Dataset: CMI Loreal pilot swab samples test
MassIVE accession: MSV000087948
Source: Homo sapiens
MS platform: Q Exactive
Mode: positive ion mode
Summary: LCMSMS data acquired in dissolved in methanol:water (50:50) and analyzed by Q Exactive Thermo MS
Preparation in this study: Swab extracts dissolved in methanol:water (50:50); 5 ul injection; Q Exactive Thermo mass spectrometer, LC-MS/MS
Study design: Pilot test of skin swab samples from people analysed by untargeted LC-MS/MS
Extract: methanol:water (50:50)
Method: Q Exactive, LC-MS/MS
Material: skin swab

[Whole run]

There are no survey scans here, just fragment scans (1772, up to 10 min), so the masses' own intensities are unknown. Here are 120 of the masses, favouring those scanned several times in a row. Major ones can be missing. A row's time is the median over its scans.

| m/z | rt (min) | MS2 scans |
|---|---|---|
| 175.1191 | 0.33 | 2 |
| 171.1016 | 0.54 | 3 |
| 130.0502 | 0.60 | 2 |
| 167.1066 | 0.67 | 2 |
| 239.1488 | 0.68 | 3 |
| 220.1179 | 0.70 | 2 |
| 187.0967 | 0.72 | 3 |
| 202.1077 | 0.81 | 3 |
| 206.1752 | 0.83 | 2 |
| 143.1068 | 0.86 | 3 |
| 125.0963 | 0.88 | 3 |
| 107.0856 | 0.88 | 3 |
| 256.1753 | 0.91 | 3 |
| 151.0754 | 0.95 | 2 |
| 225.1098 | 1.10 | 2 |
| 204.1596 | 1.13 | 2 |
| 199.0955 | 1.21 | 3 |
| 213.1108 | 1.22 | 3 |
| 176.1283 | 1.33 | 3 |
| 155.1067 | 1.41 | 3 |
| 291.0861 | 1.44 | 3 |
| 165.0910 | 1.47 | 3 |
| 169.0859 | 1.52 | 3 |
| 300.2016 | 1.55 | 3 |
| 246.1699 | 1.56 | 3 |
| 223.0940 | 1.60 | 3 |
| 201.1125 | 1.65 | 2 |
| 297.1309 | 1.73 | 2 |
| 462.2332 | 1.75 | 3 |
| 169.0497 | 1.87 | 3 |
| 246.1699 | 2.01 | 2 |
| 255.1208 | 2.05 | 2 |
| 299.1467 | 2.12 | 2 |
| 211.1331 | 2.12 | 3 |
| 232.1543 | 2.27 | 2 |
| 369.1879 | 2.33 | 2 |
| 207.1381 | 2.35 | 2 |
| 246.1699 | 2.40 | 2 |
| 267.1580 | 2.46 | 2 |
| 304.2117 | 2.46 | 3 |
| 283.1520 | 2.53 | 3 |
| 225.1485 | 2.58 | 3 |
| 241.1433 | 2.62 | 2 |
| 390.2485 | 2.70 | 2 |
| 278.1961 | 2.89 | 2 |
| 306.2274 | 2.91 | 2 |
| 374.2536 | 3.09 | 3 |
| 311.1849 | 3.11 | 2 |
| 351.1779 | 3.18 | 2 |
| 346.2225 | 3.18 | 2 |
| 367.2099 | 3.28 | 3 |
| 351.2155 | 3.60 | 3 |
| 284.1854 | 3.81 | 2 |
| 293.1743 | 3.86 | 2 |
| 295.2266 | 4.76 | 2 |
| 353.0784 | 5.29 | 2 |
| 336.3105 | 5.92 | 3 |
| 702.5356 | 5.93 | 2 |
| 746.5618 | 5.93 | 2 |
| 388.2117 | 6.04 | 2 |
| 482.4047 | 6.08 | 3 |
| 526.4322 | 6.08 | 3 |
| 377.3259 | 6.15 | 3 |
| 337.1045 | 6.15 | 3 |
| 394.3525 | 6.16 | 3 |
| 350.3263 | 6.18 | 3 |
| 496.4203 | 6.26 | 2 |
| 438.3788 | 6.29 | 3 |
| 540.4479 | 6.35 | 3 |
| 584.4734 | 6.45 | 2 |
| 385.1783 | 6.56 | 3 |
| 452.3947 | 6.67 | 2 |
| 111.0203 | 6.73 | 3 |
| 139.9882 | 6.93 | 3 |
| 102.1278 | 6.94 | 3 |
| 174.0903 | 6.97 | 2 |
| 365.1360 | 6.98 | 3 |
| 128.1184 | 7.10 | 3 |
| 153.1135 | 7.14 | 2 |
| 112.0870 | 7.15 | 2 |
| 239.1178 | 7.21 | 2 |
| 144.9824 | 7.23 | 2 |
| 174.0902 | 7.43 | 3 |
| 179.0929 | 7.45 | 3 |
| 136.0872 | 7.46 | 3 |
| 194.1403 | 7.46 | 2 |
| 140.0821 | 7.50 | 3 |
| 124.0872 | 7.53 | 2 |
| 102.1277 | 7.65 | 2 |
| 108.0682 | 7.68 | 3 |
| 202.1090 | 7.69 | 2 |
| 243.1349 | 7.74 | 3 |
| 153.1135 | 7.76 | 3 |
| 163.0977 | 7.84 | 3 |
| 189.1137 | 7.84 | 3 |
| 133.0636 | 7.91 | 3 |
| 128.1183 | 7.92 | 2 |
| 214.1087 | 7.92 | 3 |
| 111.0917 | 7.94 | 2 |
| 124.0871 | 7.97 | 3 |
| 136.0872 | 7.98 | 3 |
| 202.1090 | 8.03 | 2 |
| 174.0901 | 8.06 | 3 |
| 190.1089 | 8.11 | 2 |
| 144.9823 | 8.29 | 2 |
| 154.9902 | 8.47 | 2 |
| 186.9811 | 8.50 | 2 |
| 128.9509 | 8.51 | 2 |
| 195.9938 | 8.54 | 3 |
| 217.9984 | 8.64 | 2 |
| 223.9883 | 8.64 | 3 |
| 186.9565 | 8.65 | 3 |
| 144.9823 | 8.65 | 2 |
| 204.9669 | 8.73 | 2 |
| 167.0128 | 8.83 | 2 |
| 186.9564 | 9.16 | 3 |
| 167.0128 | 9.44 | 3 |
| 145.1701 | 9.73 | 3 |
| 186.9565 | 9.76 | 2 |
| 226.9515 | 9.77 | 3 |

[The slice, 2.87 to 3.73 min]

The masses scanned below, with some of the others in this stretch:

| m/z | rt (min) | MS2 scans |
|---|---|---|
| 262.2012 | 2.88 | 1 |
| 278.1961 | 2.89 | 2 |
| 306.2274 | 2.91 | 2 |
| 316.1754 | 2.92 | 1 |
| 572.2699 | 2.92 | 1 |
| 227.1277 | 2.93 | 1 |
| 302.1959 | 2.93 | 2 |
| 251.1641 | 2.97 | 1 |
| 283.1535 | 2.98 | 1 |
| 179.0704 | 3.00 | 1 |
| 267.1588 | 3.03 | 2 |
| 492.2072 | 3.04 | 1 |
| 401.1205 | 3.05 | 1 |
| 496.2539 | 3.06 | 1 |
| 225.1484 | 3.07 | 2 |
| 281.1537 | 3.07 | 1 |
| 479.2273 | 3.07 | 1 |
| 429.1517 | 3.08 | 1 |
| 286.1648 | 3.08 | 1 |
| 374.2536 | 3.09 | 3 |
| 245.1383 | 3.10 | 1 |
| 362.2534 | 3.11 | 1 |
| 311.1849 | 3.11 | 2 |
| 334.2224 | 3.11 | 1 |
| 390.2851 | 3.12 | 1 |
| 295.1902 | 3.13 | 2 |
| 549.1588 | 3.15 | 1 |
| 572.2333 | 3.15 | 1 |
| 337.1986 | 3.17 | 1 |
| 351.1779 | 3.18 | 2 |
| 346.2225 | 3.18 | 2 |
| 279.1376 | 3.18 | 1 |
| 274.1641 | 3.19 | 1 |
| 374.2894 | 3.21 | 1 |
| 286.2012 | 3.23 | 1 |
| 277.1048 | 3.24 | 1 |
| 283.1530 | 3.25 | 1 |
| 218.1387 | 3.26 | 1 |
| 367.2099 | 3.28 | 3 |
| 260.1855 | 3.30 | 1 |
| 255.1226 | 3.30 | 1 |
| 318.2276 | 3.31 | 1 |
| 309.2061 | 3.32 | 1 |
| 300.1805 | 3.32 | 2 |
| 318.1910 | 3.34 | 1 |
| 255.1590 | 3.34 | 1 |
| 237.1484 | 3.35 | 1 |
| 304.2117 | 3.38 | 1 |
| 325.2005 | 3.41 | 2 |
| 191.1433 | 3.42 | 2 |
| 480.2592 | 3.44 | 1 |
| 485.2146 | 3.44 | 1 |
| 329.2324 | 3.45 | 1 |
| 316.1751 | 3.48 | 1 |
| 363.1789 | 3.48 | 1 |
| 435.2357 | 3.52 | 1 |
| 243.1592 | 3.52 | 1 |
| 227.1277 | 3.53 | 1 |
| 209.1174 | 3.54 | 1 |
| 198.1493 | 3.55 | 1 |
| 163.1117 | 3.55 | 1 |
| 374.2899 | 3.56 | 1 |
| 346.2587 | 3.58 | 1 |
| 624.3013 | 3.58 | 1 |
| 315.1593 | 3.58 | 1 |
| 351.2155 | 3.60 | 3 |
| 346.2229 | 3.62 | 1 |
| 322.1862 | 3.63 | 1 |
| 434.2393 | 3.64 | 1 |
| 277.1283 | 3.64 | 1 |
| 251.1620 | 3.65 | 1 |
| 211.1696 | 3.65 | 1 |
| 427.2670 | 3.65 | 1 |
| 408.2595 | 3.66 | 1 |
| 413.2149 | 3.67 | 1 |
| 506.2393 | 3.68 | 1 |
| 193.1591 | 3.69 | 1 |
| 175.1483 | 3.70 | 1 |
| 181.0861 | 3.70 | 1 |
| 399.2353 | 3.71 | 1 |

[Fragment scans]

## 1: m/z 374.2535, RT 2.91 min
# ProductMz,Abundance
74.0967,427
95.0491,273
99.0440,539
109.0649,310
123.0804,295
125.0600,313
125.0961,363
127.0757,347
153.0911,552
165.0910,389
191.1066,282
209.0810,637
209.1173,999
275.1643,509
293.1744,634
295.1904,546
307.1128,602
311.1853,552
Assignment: Tentative composition C19H36NO6+.
Assigned peaks: 95.0491 = C6H7O+; 99.0440 = C5H7O2+; 109.0649 = C7H9O+; 123.0804 = C8H11O+; 125.0600 = C7H9O2+; 125.0961 = C8H13O+; 127.0757 = C7H11O2+; 153.0911 = C9H13O2+; 165.0910 = C10H13O2+; 191.1066 = C12H15O2+; 275.1643 = C17H23O3+; 293.1744 = C17H25O4+; 295.1904 = C17H27O4+; 311.1853 = C17H27O5+

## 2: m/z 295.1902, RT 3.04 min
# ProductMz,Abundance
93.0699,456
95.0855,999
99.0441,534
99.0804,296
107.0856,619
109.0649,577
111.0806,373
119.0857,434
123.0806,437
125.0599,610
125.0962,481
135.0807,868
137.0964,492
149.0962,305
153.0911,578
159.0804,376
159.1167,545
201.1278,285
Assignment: Ion formula C17H27O4+; adduct and structure open.
Assigned peaks: 93.0699 = C7H9+; 95.0855 = C7H11+; 99.0441 = C5H7O2+ (C12H20O2 lost); 99.0804 = C6H11O+ (C11H16O3 lost); 107.0856 = C8H11+ (C9H16O4 lost); 109.0649 = C7H9O+ (C10H18O3 lost); 111.0806 = C7H11O+ (C10H16O3 lost); 119.0857 = C9H11+ (C8H16O4 lost); 123.0806 = C8H11O+ (C9H16O3 lost); 125.0599 = C7H9O2+ (C10H18O2 lost); 125.0962 = C8H13O+ (C9H14O3 lost); 135.0807 = C9H11O+ (C8H16O3 lost); 137.0964 = C9H13O+ (C8H14O3 lost); 149.0962 = C10H13O+ (C7H14O3 lost); 153.0911 = C9H13O2+ (C8H14O2 lost); 159.0804 = C11H11O+; 159.1167 = C12H15+ (C5H12O4 lost); 201.1278 = C14H17O+

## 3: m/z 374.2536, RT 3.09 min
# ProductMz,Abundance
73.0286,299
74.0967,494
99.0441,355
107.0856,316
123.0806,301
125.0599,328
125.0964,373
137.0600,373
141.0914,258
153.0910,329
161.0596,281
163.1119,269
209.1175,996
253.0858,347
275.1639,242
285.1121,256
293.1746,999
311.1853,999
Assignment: Ion formula C19H36NO6+; adduct and structure open.
Assigned peaks: 73.0286 = C3H5O2+; 99.0441 = C5H7O2+; 107.0856 = C8H11+; 123.0806 = C8H11O+; 125.0599 = C7H9O2+; 125.0964 = C8H13O+; 137.0600 = C8H9O2+; 141.0914 = C8H13O2+; 153.0910 = C9H13O2+; 161.0596 = C10H9O2+; 163.1119 = C11H15O+; 275.1639 = C17H23O3+; 293.1746 = C17H25O4+; 311.1853 = C17H27O5+

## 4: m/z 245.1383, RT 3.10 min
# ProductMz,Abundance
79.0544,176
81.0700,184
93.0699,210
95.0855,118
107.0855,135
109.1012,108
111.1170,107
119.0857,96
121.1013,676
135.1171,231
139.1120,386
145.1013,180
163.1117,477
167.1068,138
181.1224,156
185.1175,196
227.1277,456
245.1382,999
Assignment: Ion formula C12H21O5+; adduct and structure open.
Assigned peaks: 79.0544 = C6H7+ (C6H14O5 lost); 81.0700 = C6H9+ (C6H12O5 lost); 93.0699 = C7H9+ (C5H12O5 lost); 95.0855 = C7H11+ (C5H10O5 lost); 107.0855 = C8H11+ (C4H10O5 lost); 109.1012 = C8H13+ (C4H8O5 lost); 111.1170 = C8H15+ (C4H6O5 lost); 119.0857 = C9H11+; 121.1013 = C9H13+ (C3H8O5 lost); 135.1171 = C10H15+ (C2H6O5 lost); 139.1120 = C9H15O+ (C3H6O4 lost); 145.1013 = C11H13+; 163.1117 = C11H15O+; 167.1068 = C10H15O2+ (C2H6O3 lost); 181.1224 = C11H17O2+ (CH2O2 + H2O lost); 185.1175 = C10H17O3+ (C2H4O2 lost); 227.1277 = C12H19O4+ (H2O lost); 245.1382 = precursor

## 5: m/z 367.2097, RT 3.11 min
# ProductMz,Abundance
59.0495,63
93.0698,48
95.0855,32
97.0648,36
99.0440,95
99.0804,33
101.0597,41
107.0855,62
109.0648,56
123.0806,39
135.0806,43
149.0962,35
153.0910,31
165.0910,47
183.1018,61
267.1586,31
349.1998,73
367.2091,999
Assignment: Likely formula C18H32O6 ([M+Na]+, ion C18H32NaO6+). This ion alone may not settle the call.
Assigned peaks: 59.0495 = C3H7O+; 93.0698 = C7H9+; 95.0855 = C7H11+; 97.0648 = C6H9O+; 99.0440 = C5H7O2+; 99.0804 = C6H11O+; 101.0597 = C5H9O2+; 107.0855 = C8H11+; 109.0648 = C7H9O+; 123.0806 = C8H11O+; 135.0806 = C9H11O+; 149.0962 = C10H13O+; 153.0910 = C9H13O2+; 165.0910 = C10H13O2+; 183.1018 = C10H15O3+ (C8H17NaO3 lost); 267.1586 = C15H23O4+; 349.1998 = C18H30NaO5+ (H2O lost); 367.2091 = precursor

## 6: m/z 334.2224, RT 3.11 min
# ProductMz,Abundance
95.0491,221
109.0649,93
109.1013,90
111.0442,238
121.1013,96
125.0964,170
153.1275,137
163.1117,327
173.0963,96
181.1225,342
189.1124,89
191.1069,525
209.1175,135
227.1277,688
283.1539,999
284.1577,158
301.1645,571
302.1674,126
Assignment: Tentative composition C16H32NO6+. This ion alone may not settle the call. Some main peaks are unassigned, so the spectrum may be mixed.

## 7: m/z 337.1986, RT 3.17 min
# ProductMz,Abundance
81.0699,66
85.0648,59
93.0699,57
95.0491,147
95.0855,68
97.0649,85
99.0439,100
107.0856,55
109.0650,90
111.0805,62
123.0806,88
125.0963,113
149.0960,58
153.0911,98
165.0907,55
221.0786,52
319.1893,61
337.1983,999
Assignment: Formula candidates: C17H30NaO5+ 0.45. Mass differences fit H2O to 319.1893. Small ions: 153.0911 C9H13O2+, 125.0963 C8H13O+, 123.0806 C8H11O+, 111.0805 C7H11O+, 109.0650 C7H9O+, 107.0856 C8H11+, 99.0439 C5H7O2+, 97.0649 C6H9O+, 95.0855 C7H11+, 95.0491 C6H7O+, 93.0699 C7H9+, 85.0648 C5H9O+, 81.0699 C6H9+.

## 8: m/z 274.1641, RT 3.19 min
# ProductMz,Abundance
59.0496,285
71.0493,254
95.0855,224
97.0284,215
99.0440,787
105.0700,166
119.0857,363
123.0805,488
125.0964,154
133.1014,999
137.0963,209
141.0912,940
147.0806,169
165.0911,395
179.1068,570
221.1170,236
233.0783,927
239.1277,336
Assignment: Mass differences fit H2O + NH3 to 239.1277. Small ions: 141.0912 C8H13O2+, 137.0963 C9H13O+, 133.1014 C10H13+, 125.0964 C8H13O+, 123.0805 C8H11O+, 119.0857 C9H11+, 105.0700 C8H9+, 99.0440 C5H7O2+, 97.0284 C5H5O2+, 95.0855 C7H11+, 71.0493 C4H7O+, 59.0496 C3H7O+.

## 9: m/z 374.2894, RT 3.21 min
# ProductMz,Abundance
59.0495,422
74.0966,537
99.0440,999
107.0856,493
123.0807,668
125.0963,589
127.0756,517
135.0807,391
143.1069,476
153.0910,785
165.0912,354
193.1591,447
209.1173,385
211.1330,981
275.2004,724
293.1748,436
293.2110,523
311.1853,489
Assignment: Formula candidates: C20H40NO5+ 0.42. Small ions: 165.0912 C10H13O2+, 153.0910 C9H13O2+, 143.1069 C8H15O2+, 135.0807 C9H11O+, 127.0756 C7H11O2+, 125.0963 C8H13O+, 123.0807 C8H11O+, 107.0856 C8H11+, 99.0440 C5H7O2+, 74.0966 C4H12N+, 59.0495 C3H7O+.

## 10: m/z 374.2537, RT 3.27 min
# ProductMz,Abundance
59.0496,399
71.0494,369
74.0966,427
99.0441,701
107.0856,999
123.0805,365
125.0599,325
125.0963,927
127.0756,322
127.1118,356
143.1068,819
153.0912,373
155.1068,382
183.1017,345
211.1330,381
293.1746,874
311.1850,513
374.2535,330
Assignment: Ion formula C19H36NO6+; adduct and structure open.
Assigned peaks: 59.0496 = C3H7O+; 71.0494 = C4H7O+; 99.0441 = C5H7O2+; 107.0856 = C8H11+; 123.0805 = C8H11O+; 125.0599 = C7H9O2+; 125.0963 = C8H13O+; 127.0756 = C7H11O2+; 127.1118 = C8H15O+; 143.1068 = C8H15O2+; 153.0912 = C9H13O2+; 155.1068 = C9H15O2+; 183.1017 = C10H15O3+ (C9H21NO3 lost); 211.1330 = C12H19O3+ (C7H17NO3 lost); 293.1746 = C17H25O4+; 311.1850 = C17H27O5+; 374.2535 = precursor

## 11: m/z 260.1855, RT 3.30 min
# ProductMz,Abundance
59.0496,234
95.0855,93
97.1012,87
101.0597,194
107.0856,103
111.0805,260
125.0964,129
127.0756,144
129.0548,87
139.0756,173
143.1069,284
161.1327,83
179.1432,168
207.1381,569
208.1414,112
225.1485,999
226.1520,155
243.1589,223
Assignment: Ion formula C13H26NO4+; adduct and structure open.
Assigned peaks: 59.0496 = C3H7O+; 95.0855 = C7H11+ (C6H15NO4 lost); 97.1012 = C7H13+ (C6H13NO4 lost); 101.0597 = C5H9O2+ (C8H17NO2 lost); 107.0856 = C8H11+; 111.0805 = C7H11O+ (C6H15NO3 lost); 125.0964 = C8H13O+ (C5H13NO3 lost); 127.0756 = C7H11O2+ (C6H15NO2 lost); 129.0548 = C6H9O3+ (C7H17NO lost); 139.0756 = C8H11O2+; 143.1069 = C8H15O2+ (C5H11NO2 lost); 161.1327 = C12H17+; 179.1432 = C12H19O+; 207.1381 = C13H19O2+ (2 H2O + NH3 lost); 225.1485 = C13H21O3+ (H2O + NH3 lost); 243.1589 = C13H23O4+ (NH3 lost)

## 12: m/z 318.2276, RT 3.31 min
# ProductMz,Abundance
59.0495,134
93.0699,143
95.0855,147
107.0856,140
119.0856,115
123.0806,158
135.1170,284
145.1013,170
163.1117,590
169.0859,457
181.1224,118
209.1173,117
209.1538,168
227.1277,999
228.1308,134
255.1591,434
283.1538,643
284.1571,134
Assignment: Likely formula C16H28O5 ([M+NH4]+, ion C16H32NO5+).
Assigned peaks: 59.0495 = C3H7O+; 93.0699 = C7H9+; 95.0855 = C7H11+; 107.0856 = C8H11+; 119.0856 = C9H11+; 123.0806 = C8H11O+; 135.1170 = C10H15+; 145.1013 = C11H13+; 163.1117 = C11H15O+; 169.0859 = C9H13O3+; 209.1538 = C13H21O2+; 255.1591 = C14H23O4+

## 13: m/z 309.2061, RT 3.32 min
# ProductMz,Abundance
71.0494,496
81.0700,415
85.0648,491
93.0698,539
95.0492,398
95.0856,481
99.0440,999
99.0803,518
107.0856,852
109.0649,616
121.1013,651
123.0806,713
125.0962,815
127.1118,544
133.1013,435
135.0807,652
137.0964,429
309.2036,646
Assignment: Ion formula C18H29O4+; adduct and structure open.
Assigned peaks: 71.0494 = C4H7O+; 81.0700 = C6H9+; 85.0648 = C5H9O+; 93.0698 = C7H9+; 95.0492 = C6H7O+; 95.0856 = C7H11+; 99.0440 = C5H7O2+; 99.0803 = C6H11O+; 107.0856 = C8H11+; 109.0649 = C7H9O+; 121.1013 = C9H13+ (C9H16O4 lost); 123.0806 = C8H11O+ (C10H18O3 lost); 125.0962 = C8H13O+ (C10H16O3 lost); 127.1118 = C8H15O+ (C10H14O3 lost); 133.1013 = C10H13+ (C8H16O4 lost); 135.0807 = C9H11O+ (C9H18O3 lost); 137.0964 = C9H13O+ (C9H16O3 lost); 309.2036 = precursor

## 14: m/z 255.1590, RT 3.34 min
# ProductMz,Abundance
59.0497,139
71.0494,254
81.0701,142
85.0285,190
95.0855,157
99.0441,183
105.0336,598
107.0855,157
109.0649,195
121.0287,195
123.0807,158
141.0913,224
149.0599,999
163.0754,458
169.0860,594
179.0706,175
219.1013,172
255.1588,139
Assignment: Likely formula C14H22O4 ([M+H]+, ion C14H23O4+).
Assigned peaks: 59.0497 = C3H7O+ (C11H16O3 lost); 71.0494 = C4H7O+ (C10H16O3 lost); 81.0701 = C6H9+ (C8H14O4 lost); 85.0285 = C4H5O2+ (C10H18O2 lost); 95.0855 = C7H11+ (C7H12O4 lost); 99.0441 = C5H7O2+ (C9H16O2 lost); 105.0336 = C7H5O+; 107.0855 = C8H11+ (C6H12O4 lost); 109.0649 = C7H9O+ (C7H14O3 lost); 121.0287 = C7H5O2+; 123.0807 = C8H11O+ (C6H12O3 lost); 141.0913 = C8H13O2+ (C6H10O2 lost); 169.0860 = C9H13O3+ (C5H10O lost); 255.1588 = precursor

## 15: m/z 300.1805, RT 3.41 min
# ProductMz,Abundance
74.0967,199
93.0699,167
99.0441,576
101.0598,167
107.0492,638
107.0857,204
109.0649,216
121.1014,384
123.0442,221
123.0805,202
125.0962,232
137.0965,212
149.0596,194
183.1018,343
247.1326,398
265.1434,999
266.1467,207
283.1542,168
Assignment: Ion formula C15H26NO5+; adduct and structure open.
Assigned peaks: 93.0699 = C7H9+; 99.0441 = C5H7O2+; 101.0598 = C5H9O2+ (C10H17NO3 lost); 107.0492 = C7H7O+ (C8H19NO4 lost); 107.0857 = C8H11+ (C7H15NO5 lost); 109.0649 = C7H9O+ (C8H17NO4 lost); 121.1014 = C9H13+ (C6H13NO5 lost); 123.0442 = C7H7O2+ (C8H19NO3 lost); 123.0805 = C8H11O+ (C7H15NO4 lost); 125.0962 = C8H13O+ (C7H13NO4 lost); 137.0965 = C9H13O+ (C6H13NO4 lost); 149.0596 = C9H9O2+; 183.1018 = C10H15O3+ (C5H11NO2 lost); 247.1326 = C15H19O3+ (2 H2O + NH3 lost); 265.1434 = C15H21O4+ (H2O + NH3 lost); 283.1542 = C15H23O5+ (NH3 lost)

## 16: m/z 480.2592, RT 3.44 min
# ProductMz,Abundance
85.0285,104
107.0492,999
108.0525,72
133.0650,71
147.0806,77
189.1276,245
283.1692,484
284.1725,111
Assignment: Neutral formula C25H34O8 ([M+NH4]+); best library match 2-[1,7-bis(4-hydroxyphenyl)heptan-3-yloxy]-6-(hydroxymethyl)oxane-3,4,5-triol, SMILES C1(O)C(CO)OC(OC(CCCCc2ccc(O)cc2)CCc2ccc(O)cc2)C(O)C1O. Regioisomers cannot be ruled out by MS2.
Assigned peaks: 85.0285 = C4H5O2+; 107.0492 = C7H7O+; 133.0650 = C9H9O+; 147.0806 = C10H11O+; 189.1276 = C13H17O+; 283.1692 = C19H23O2+ (C6H15NO6 lost)

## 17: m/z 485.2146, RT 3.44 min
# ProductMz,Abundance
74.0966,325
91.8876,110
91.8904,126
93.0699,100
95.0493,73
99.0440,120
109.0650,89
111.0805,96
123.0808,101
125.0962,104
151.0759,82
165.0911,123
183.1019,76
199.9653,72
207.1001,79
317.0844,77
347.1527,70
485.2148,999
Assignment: Appears at about the same time as scan 16, and together they fit one molecule, C25H34O8, as [M+NH4]+ there and [M+Na]+ here. That would make the ion C25H34NaO8+.
Assigned peaks: 93.0699 = C7H9+; 95.0493 = C6H7O+; 99.0440 = C5H7O2+; 109.0650 = C7H9O+; 111.0805 = C7H11O+; 123.0808 = C8H11O+; 125.0962 = C8H13O+; 151.0759 = C9H11O2+; 165.0911 = C10H13O2+; 183.1019 = C10H15O3+; 207.1001 = C10H16NaO3+; 485.2148 = precursor

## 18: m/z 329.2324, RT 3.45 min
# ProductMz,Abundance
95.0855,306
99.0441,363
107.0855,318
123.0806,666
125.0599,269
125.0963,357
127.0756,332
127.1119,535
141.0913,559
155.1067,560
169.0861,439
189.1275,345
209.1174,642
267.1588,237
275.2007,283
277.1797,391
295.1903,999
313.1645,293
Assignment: Tentative composition C18H33O5+.
Assigned peaks: 95.0855 = C7H11+; 99.0441 = C5H7O2+; 107.0855 = C8H11+; 123.0806 = C8H11O+; 125.0599 = C7H9O2+; 125.0963 = C8H13O+; 127.0756 = C7H11O2+; 127.1119 = C8H15O+; 141.0913 = C8H13O2+ (C10H20O3 lost); 155.1067 = C9H15O2+ (C9H18O3 lost); 169.0861 = C9H13O3+ (C9H20O2 lost); 267.1588 = C15H23O4+; 275.2007 = C18H27O2+ (3 H2O lost); 277.1797 = C17H25O3+; 295.1903 = C17H27O4+

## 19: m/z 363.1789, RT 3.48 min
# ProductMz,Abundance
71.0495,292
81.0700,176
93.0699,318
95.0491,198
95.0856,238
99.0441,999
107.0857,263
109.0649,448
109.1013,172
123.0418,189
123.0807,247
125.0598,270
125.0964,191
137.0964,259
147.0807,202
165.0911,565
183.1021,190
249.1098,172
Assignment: Tentative composition C18H28NaO6+. This ion alone may not settle the call.
Assigned peaks: 71.0495 = C4H7O+; 81.0700 = C6H9+; 93.0699 = C7H9+; 95.0491 = C6H7O+; 95.0856 = C7H11+; 99.0441 = C5H7O2+; 107.0857 = C8H11+; 109.0649 = C7H9O+; 109.1013 = C8H13+; 123.0418 = C5H8NaO2+; 123.0807 = C8H11O+; 125.0598 = C7H9O2+; 125.0964 = C8H13O+; 137.0964 = C9H13O+; 147.0807 = C10H11O+; 165.0911 = C10H13O2+ (C8H15NaO4 lost); 183.1021 = C10H15O3+ (C8H13NaO3 lost); 249.1098 = C12H18NaO4+ (C6H10O2 lost)

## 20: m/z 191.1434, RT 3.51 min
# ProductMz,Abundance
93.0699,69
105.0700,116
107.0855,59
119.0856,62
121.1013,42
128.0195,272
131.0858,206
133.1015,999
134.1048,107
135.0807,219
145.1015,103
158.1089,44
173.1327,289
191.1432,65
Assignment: Ion formula C13H19O+; adduct and structure open.
Assigned peaks: 93.0699 = C7H9+ (C6H10O lost); 105.0700 = C8H9+ (C5H10O lost); 107.0855 = C8H11+ (C5H8O lost); 119.0856 = C9H11+ (C4H8O lost); 121.1013 = C9H13+ (C4H6O lost); 131.0858 = C10H11+ (C3H8O lost); 133.1015 = C10H13+ (C3H6O lost); 135.0807 = C9H11O+ (C4H8 lost); 145.1015 = C11H13+ (C2H6O lost); 173.1327 = C13H17+ (H2O lost); 191.1432 = precursor

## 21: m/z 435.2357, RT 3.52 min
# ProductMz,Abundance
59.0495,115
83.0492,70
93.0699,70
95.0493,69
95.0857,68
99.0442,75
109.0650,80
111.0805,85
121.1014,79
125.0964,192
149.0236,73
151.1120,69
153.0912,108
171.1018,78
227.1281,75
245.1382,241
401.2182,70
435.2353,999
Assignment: Small ions: 171.1018 C9H15O3+, 153.0912 C9H13O2+, 151.1120 C10H15O+, 125.0964 C8H13O+, 121.1014 C9H13+, 111.0805 C7H11O+, 109.0650 C7H9O+, 99.0442 C5H7O2+, 95.0857 C7H11+, 95.0493 C6H7O+, 93.0699 C7H9+, 83.0492 C5H7O+, 59.0495 C3H7O+.

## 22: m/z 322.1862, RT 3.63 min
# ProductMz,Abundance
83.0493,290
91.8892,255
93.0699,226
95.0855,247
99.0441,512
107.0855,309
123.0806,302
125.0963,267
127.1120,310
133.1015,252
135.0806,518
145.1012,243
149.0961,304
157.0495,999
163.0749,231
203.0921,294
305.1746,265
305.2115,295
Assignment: Tentative composition C14H28NO7+. The call may need more than this one scan.
Assigned peaks: 83.0493 = C5H7O+; 93.0699 = C7H9+; 95.0855 = C7H11+; 99.0441 = C5H7O2+; 107.0855 = C8H11+; 123.0806 = C8H11O+; 125.0963 = C8H13O+ (C6H15NO6 lost); 127.1120 = C8H15O+ (C6H13NO6 lost); 133.1015 = C10H13+; 135.0806 = C9H11O+; 145.1012 = C11H13+; 149.0961 = C10H13O+; 157.0495 = C7H9O4+; 163.0749 = C10H11O2+; 203.0921 = C9H15O5+ (C5H13NO2 lost)

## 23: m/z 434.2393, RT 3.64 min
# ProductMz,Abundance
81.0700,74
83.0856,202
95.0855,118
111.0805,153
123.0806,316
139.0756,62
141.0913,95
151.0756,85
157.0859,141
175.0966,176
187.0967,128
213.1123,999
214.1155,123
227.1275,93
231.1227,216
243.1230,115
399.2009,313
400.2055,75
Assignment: Likely formula C20H32O9 ([M+NH4]+, ion C20H36NO9+).
Assigned peaks: 81.0700 = C6H9+; 83.0856 = C6H11+; 95.0855 = C7H11+; 111.0805 = C7H11O+; 123.0806 = C8H11O+; 139.0756 = C8H11O2+; 141.0913 = C8H13O2+; 151.0756 = C9H11O2+; 157.0859 = C8H13O3+; 175.0966 = C8H15O4+; 187.0967 = C9H15O4+; 213.1123 = C11H17O4+; 227.1275 = C12H19O4+; 231.1227 = C11H19O5+; 243.1230 = C12H19O5+ (C8H17NO4 lost); 399.2009 = C20H31O8+ (H2O + NH3 lost)

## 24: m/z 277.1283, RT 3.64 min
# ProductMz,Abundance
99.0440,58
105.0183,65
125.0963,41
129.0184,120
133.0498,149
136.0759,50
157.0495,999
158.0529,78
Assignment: Best structure, with high confidence: Triethyl citrate, CCOC(=O)CC(O)(CC(=O)OCC)C(=O)OCC (C12H20O7, [M+H]+).
Assigned peaks: 99.0440 = C5H7O2+ (C7H14O5 lost); 105.0183 = C3H5O4+ (C9H16O3 lost); 125.0963 = C8H13O+ (C4H8O6 lost); 129.0184 = C5H5O4+ (C7H16O3 lost); 133.0498 = C5H9O4+ (C7H12O3 lost); 157.0495 = C7H9O4+ (C5H12O3 lost)
Possible structures for C12H20O7 [M+H]+ (probability): Triethyl citrate, CCOC(=O)CC(O)(CC(=O)OCC)C(=O)OCC 90%; something else 10%

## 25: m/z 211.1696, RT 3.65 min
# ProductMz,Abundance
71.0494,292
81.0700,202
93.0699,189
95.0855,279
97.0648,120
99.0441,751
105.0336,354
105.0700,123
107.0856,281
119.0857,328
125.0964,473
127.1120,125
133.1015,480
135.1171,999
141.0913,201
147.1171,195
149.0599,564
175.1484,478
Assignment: Likely formula C13H22O2 ([M+H]+, ion C13H23O2+).
Assigned peaks: 71.0494 = C4H7O+ (C9H16O lost); 81.0700 = C6H9+ (C7H14O2 lost); 93.0699 = C7H9+ (C6H14O2 lost); 95.0855 = C7H11+ (C6H12O2 lost); 97.0648 = C6H9O+ (C7H14O lost); 99.0441 = C5H7O2+ (C8H16 lost); 105.0700 = C8H9+; 107.0856 = C8H11+ (C5H12O2 lost); 125.0964 = C8H13O+ (C5H10O lost); 127.1120 = C8H15O+ (C5H8O lost); 133.1015 = C10H13+; 135.1171 = C10H15+ (C3H8O2 lost); 141.0913 = C8H13O2+ (C5H10 lost); 147.1171 = C11H15+; 175.1484 = C13H19+ (2 H2O lost)

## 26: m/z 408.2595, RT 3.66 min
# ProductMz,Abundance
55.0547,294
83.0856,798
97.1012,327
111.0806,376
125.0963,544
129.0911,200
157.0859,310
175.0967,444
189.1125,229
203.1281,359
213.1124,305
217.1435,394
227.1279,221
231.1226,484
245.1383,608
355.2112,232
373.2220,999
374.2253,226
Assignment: Likely formula C19H34O8 ([M+NH4]+, ion C19H38NO8+).
Assigned peaks: 55.0547 = C4H7+; 83.0856 = C6H11+; 97.1012 = C7H13+; 111.0806 = C7H11O+; 125.0963 = C8H13O+; 129.0911 = C7H13O2+; 157.0859 = C8H13O3+; 175.0967 = C8H15O4+; 189.1125 = C9H17O4+; 203.1281 = C10H19O4+; 213.1124 = C11H17O4+; 217.1435 = C11H21O4+ (C8H17NO4 lost); 231.1226 = C11H19O5+ (C8H19NO3 lost); 245.1383 = C12H21O5+ (C7H17NO3 lost); 355.2112 = C19H31O6+ (2 H2O + NH3 lost); 373.2220 = C19H33O7+ (H2O + NH3 lost)

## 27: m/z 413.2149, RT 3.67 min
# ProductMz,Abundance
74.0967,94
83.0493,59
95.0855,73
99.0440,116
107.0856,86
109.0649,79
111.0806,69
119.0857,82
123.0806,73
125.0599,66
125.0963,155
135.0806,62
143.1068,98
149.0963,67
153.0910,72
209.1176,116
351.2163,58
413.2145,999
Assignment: Comes out with scan 26, and together they fit one molecule, C19H34O8, as [M+NH4]+ there and [M+Na]+ here. That would make the ion C19H34NaO8+.
Assigned peaks: 83.0493 = C5H7O+; 95.0855 = C7H11+; 99.0440 = C5H7O2+; 107.0856 = C8H11+; 109.0649 = C7H9O+; 111.0806 = C7H11O+; 119.0857 = C9H11+; 123.0806 = C8H11O+; 125.0599 = C7H9O2+; 125.0963 = C8H13O+; 135.0806 = C9H11O+; 143.1068 = C8H15O2+; 149.0963 = C10H13O+; 153.0910 = C9H13O2+; 209.1176 = C12H17O3+; 413.2145 = precursor

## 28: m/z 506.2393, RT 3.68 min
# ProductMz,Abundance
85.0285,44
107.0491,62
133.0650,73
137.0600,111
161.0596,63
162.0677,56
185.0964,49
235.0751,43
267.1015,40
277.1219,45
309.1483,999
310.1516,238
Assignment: Likely formula C26H32O9 ([M+NH4]+, ion C26H36NO9+).
Assigned peaks: 85.0285 = C4H5O2+; 107.0491 = C7H7O+; 133.0650 = C9H9O+; 137.0600 = C8H9O2+; 161.0596 = C10H9O2+; 185.0964 = C13H13O+; 235.0751 = C16H11O2+; 267.1015 = C17H15O3+; 277.1219 = C19H17O2+; 309.1483 = C20H21O3+ (C6H15NO6 lost)

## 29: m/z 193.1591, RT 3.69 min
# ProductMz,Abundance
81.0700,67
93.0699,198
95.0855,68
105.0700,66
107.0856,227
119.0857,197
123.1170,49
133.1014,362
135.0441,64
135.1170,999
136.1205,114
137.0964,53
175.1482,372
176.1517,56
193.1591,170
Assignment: Comes out with scan 25, and together they fit one molecule, C13H22O2, as [M+H]+ there and [M+H-H2O]+ here. The ion is then C13H21O+.
Assigned peaks: 81.0700 = C6H9+ (C7H12O lost); 93.0699 = C7H9+ (C6H12O lost); 95.0855 = C7H11+ (C6H10O lost); 105.0700 = C8H9+ (C5H12O lost); 107.0856 = C8H11+ (C5H10O lost); 119.0857 = C9H11+ (C4H10O lost); 123.1170 = C9H15+ (C4H6O lost); 133.1014 = C10H13+ (C3H8O lost); 135.1170 = C10H15+ (C3H6O lost); 137.0964 = C9H13O+ (C4H8 lost); 175.1482 = C13H19+ (H2O lost); 193.1591 = precursor
Possible structures for C13H20O [M+H]+ (probability): Ionone, CC(=O)C=CC1C(C)=CCCC1(C)C 9%; 1-(3-methyl-6-prop-1-en-2-ylcyclohex-2-en-1-yl)propan-2-one, C=C(C)C1CCC(C)=CC1CC(C)=O 5%; pseudoionone, CC(=O)C=CC=C(C)CCC=C(C)C 4%; something else 82%

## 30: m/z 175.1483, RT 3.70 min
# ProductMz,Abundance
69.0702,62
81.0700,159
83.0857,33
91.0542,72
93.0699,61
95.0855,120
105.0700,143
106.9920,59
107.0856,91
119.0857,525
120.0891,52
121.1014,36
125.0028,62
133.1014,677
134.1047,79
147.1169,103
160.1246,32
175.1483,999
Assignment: Elutes with scan 25, and together they fit one molecule, C13H22O2, as [M+H]+ there and [M+H-2H2O]+ here. That would make the ion C13H19+.
Assigned peaks: 69.0702 = C5H9+ (C8H10 lost); 81.0700 = C6H9+ (C7H10 lost); 83.0857 = C6H11+ (C7H8 lost); 91.0542 = C7H7+ (C6H12 lost); 93.0699 = C7H9+ (C6H10 lost); 95.0855 = C7H11+ (C6H8 lost); 105.0700 = C8H9+ (C5H10 lost); 107.0856 = C8H11+ (C5H8 lost); 119.0857 = C9H11+ (C4H8 lost); 121.1014 = C9H13+ (C4H6 lost); 133.1014 = C10H13+ (C3H6 lost); 147.1169 = C11H15+ (C2H4 lost); 175.1483 = precursor
Possible structures for C13H20O [M+H-H2O]+ (probability): 2,5,5-trimethyl-1,3,6,7-tetrahydronaphthalen-2-ol, CC1(O)CC=C2C(=CCCC2(C)C)C1 12%; CC1=CC2=CC(O)CC(C)(C)C2CC1 (in silico) 3%; something else 85%

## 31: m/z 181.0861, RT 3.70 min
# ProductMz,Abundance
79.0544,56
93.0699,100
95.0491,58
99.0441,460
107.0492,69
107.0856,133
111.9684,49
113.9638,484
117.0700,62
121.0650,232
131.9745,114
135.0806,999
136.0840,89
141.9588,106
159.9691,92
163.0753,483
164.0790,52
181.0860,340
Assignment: Ion formula C10H13O3+; adduct and structure open.
Assigned peaks: 79.0544 = C6H7+ (C4H6O3 lost); 93.0699 = C7H9+ (C3H4O3 lost); 95.0491 = C6H7O+ (C4H6O2 lost); 99.0441 = C5H7O2+ (C5H6O lost); 107.0492 = C7H7O+ (C3H6O2 lost); 107.0856 = C8H11+ (C2H2O3 lost); 117.0700 = C9H9+ (CH2O2 + H2O lost); 121.0650 = C8H9O+ (C2H4O2 lost); 135.0806 = C9H11O+ (CH2O2 lost); 163.0753 = C10H11O2+ (H2O lost); 181.0860 = precursor

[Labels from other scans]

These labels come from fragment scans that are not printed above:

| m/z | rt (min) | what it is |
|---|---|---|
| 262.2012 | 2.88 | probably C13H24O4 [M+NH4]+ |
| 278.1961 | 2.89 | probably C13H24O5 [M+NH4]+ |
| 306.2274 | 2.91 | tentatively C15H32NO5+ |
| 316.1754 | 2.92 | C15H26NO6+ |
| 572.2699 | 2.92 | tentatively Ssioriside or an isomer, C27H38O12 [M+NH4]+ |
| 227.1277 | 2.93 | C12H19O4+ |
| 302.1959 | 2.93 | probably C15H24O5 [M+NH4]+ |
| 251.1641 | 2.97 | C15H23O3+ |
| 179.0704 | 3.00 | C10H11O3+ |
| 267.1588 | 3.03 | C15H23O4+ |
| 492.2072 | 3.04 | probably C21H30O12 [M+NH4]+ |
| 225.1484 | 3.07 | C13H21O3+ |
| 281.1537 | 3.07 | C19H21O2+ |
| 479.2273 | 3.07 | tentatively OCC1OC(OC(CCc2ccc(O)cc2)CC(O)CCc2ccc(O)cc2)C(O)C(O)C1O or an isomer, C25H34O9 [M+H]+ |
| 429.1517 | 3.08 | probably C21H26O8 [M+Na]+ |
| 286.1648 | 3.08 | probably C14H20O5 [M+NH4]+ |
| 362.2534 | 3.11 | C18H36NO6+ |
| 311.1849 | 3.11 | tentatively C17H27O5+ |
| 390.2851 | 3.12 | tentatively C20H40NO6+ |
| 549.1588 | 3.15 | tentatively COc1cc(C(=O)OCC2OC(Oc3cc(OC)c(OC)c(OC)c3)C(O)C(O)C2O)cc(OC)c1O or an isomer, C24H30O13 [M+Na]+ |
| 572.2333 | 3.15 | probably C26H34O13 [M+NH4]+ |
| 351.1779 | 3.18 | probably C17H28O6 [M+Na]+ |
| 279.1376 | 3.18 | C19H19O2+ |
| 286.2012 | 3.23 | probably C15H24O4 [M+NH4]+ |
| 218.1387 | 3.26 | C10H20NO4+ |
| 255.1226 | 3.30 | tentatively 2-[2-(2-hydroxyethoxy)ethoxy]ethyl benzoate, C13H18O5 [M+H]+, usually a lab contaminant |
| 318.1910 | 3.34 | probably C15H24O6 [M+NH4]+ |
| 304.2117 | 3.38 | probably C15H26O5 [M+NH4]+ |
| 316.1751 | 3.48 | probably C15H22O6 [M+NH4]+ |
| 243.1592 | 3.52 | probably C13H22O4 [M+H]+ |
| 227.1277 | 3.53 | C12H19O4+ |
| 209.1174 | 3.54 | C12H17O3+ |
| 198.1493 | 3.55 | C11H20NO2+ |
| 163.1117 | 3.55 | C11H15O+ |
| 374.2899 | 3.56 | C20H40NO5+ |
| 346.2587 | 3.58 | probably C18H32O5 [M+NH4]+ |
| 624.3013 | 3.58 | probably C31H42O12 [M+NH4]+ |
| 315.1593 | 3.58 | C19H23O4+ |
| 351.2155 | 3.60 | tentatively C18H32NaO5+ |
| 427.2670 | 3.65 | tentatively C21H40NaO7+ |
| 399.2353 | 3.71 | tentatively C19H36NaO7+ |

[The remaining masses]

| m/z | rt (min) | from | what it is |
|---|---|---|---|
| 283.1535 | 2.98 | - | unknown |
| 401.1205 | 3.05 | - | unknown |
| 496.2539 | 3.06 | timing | probably [M+NH4]+ of the molecule that gives 479.2273 (C25H34O9) |
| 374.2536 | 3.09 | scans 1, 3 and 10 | tentatively C19H36NO6+ |
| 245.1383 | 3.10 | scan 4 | C12H21O5+ |
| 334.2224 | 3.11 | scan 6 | tentatively C16H32NO6+ (the spectrum may be mixed) |
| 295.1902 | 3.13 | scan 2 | C17H27O4+ |
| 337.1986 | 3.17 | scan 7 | unknown |
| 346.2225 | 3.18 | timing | probably [M+NH4]+ of the molecule that gives 351.1779 (C17H28O6) |
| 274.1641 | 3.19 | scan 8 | unknown |
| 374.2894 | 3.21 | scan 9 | unknown |
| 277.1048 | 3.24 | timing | probably [M+Na]+ of the molecule that gives 255.1226 (tentatively 2-[2-(2-hydroxyethoxy)ethoxy]ethyl benzoate), usually a lab contaminant |
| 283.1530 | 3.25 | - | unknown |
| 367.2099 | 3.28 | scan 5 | probably C18H32O6 [M+Na]+ |
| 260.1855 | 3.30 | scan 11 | C13H26NO4+ |
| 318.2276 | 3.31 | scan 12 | probably C16H28O5 [M+NH4]+ |
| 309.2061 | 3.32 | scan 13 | C18H29O4+ |
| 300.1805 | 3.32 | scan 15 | C15H26NO5+ |
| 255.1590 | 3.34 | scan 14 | probably C14H22O4 [M+H]+ |
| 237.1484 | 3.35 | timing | probably [M+H-H2O]+ of the molecule that gives 255.1590 (C14H22O4) |
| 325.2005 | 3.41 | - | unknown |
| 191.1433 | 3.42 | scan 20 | C13H19O+ |
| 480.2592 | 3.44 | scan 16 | putatively 2-[1,7-bis(4-hydroxyphenyl)heptan-3-yloxy]-6-(hydroxymethyl)oxane-3,4,5-triol or an isomer, C25H34O8 [M+NH4]+ |
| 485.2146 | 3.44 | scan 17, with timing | probably [M+Na]+ of the molecule that gives 480.2592 (C25H34O8) |
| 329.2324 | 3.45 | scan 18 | tentatively C18H33O5+ |
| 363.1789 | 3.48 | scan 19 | tentatively C18H28NaO6+ |
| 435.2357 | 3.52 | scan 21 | unknown |
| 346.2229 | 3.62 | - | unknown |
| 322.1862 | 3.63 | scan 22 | tentatively C14H28NO7+ |
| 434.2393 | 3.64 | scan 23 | probably C20H32O9 [M+NH4]+ |
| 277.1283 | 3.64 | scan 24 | Triethyl citrate, C12H20O7 [M+H]+, usually a lab contaminant |
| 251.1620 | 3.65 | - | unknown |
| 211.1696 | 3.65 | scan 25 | probably C13H22O2 [M+H]+ |
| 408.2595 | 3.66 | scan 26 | probably C19H34O8 [M+NH4]+ |
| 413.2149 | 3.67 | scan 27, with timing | probably [M+Na]+ of the molecule that gives 408.2595 (C19H34O8) |
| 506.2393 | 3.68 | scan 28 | probably C26H32O9 [M+NH4]+ |
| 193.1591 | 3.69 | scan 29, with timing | probably [M+H-H2O]+ of the molecule that gives 211.1696 (C13H22O2) |
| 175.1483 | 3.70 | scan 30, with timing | probably [M+H-2H2O]+ of the molecule that gives 211.1696 (C13H22O2) |
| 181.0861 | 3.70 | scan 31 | C10H13O3+ |

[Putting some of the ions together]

- At 3.07 min, 2 masses probably come from one molecule, tentatively OCC1OC(OC(CCc2ccc(O)cc2)CC(O)CCc2ccc(O)cc2)C(O)C(O)C1O or an isomer (C25H34O9): 479.2273 [M+H]+ and 496.2539 [M+NH4]+.
- At 3.18 min, 2 masses probably come from one molecule, C17H28O6: 351.1779 [M+Na]+ and 346.2225 [M+NH4]+.
- At 3.30 min, 2 masses probably come from one molecule, tentatively 2-[2-(2-hydroxyethoxy)ethoxy]ethyl benzoate (C13H18O5), usually a lab contaminant: 255.1226 [M+H]+ and 277.1048 [M+Na]+.
- At 3.34 min, 2 masses probably come from one molecule, C14H22O4: 255.1590 [M+H]+ and 237.1484 [M+H-H2O]+.
- At 3.44 min, 2 masses probably come from one molecule, putatively 2-[1,7-bis(4-hydroxyphenyl)heptan-3-yloxy]-6-(hydroxymethyl)oxane-3,4,5-triol or an isomer (C25H34O8): 480.2592 [M+NH4]+ and 485.2146 [M+Na]+.
- At 3.65 min, 3 masses probably come from one molecule, C13H22O2: 211.1696 [M+H]+, 193.1591 [M+H-H2O]+ and 175.1483 [M+H-2H2O]+.
- At 3.66 min, 2 masses probably come from one molecule, C19H34O8: 408.2595 [M+NH4]+ and 413.2149 [M+Na]+.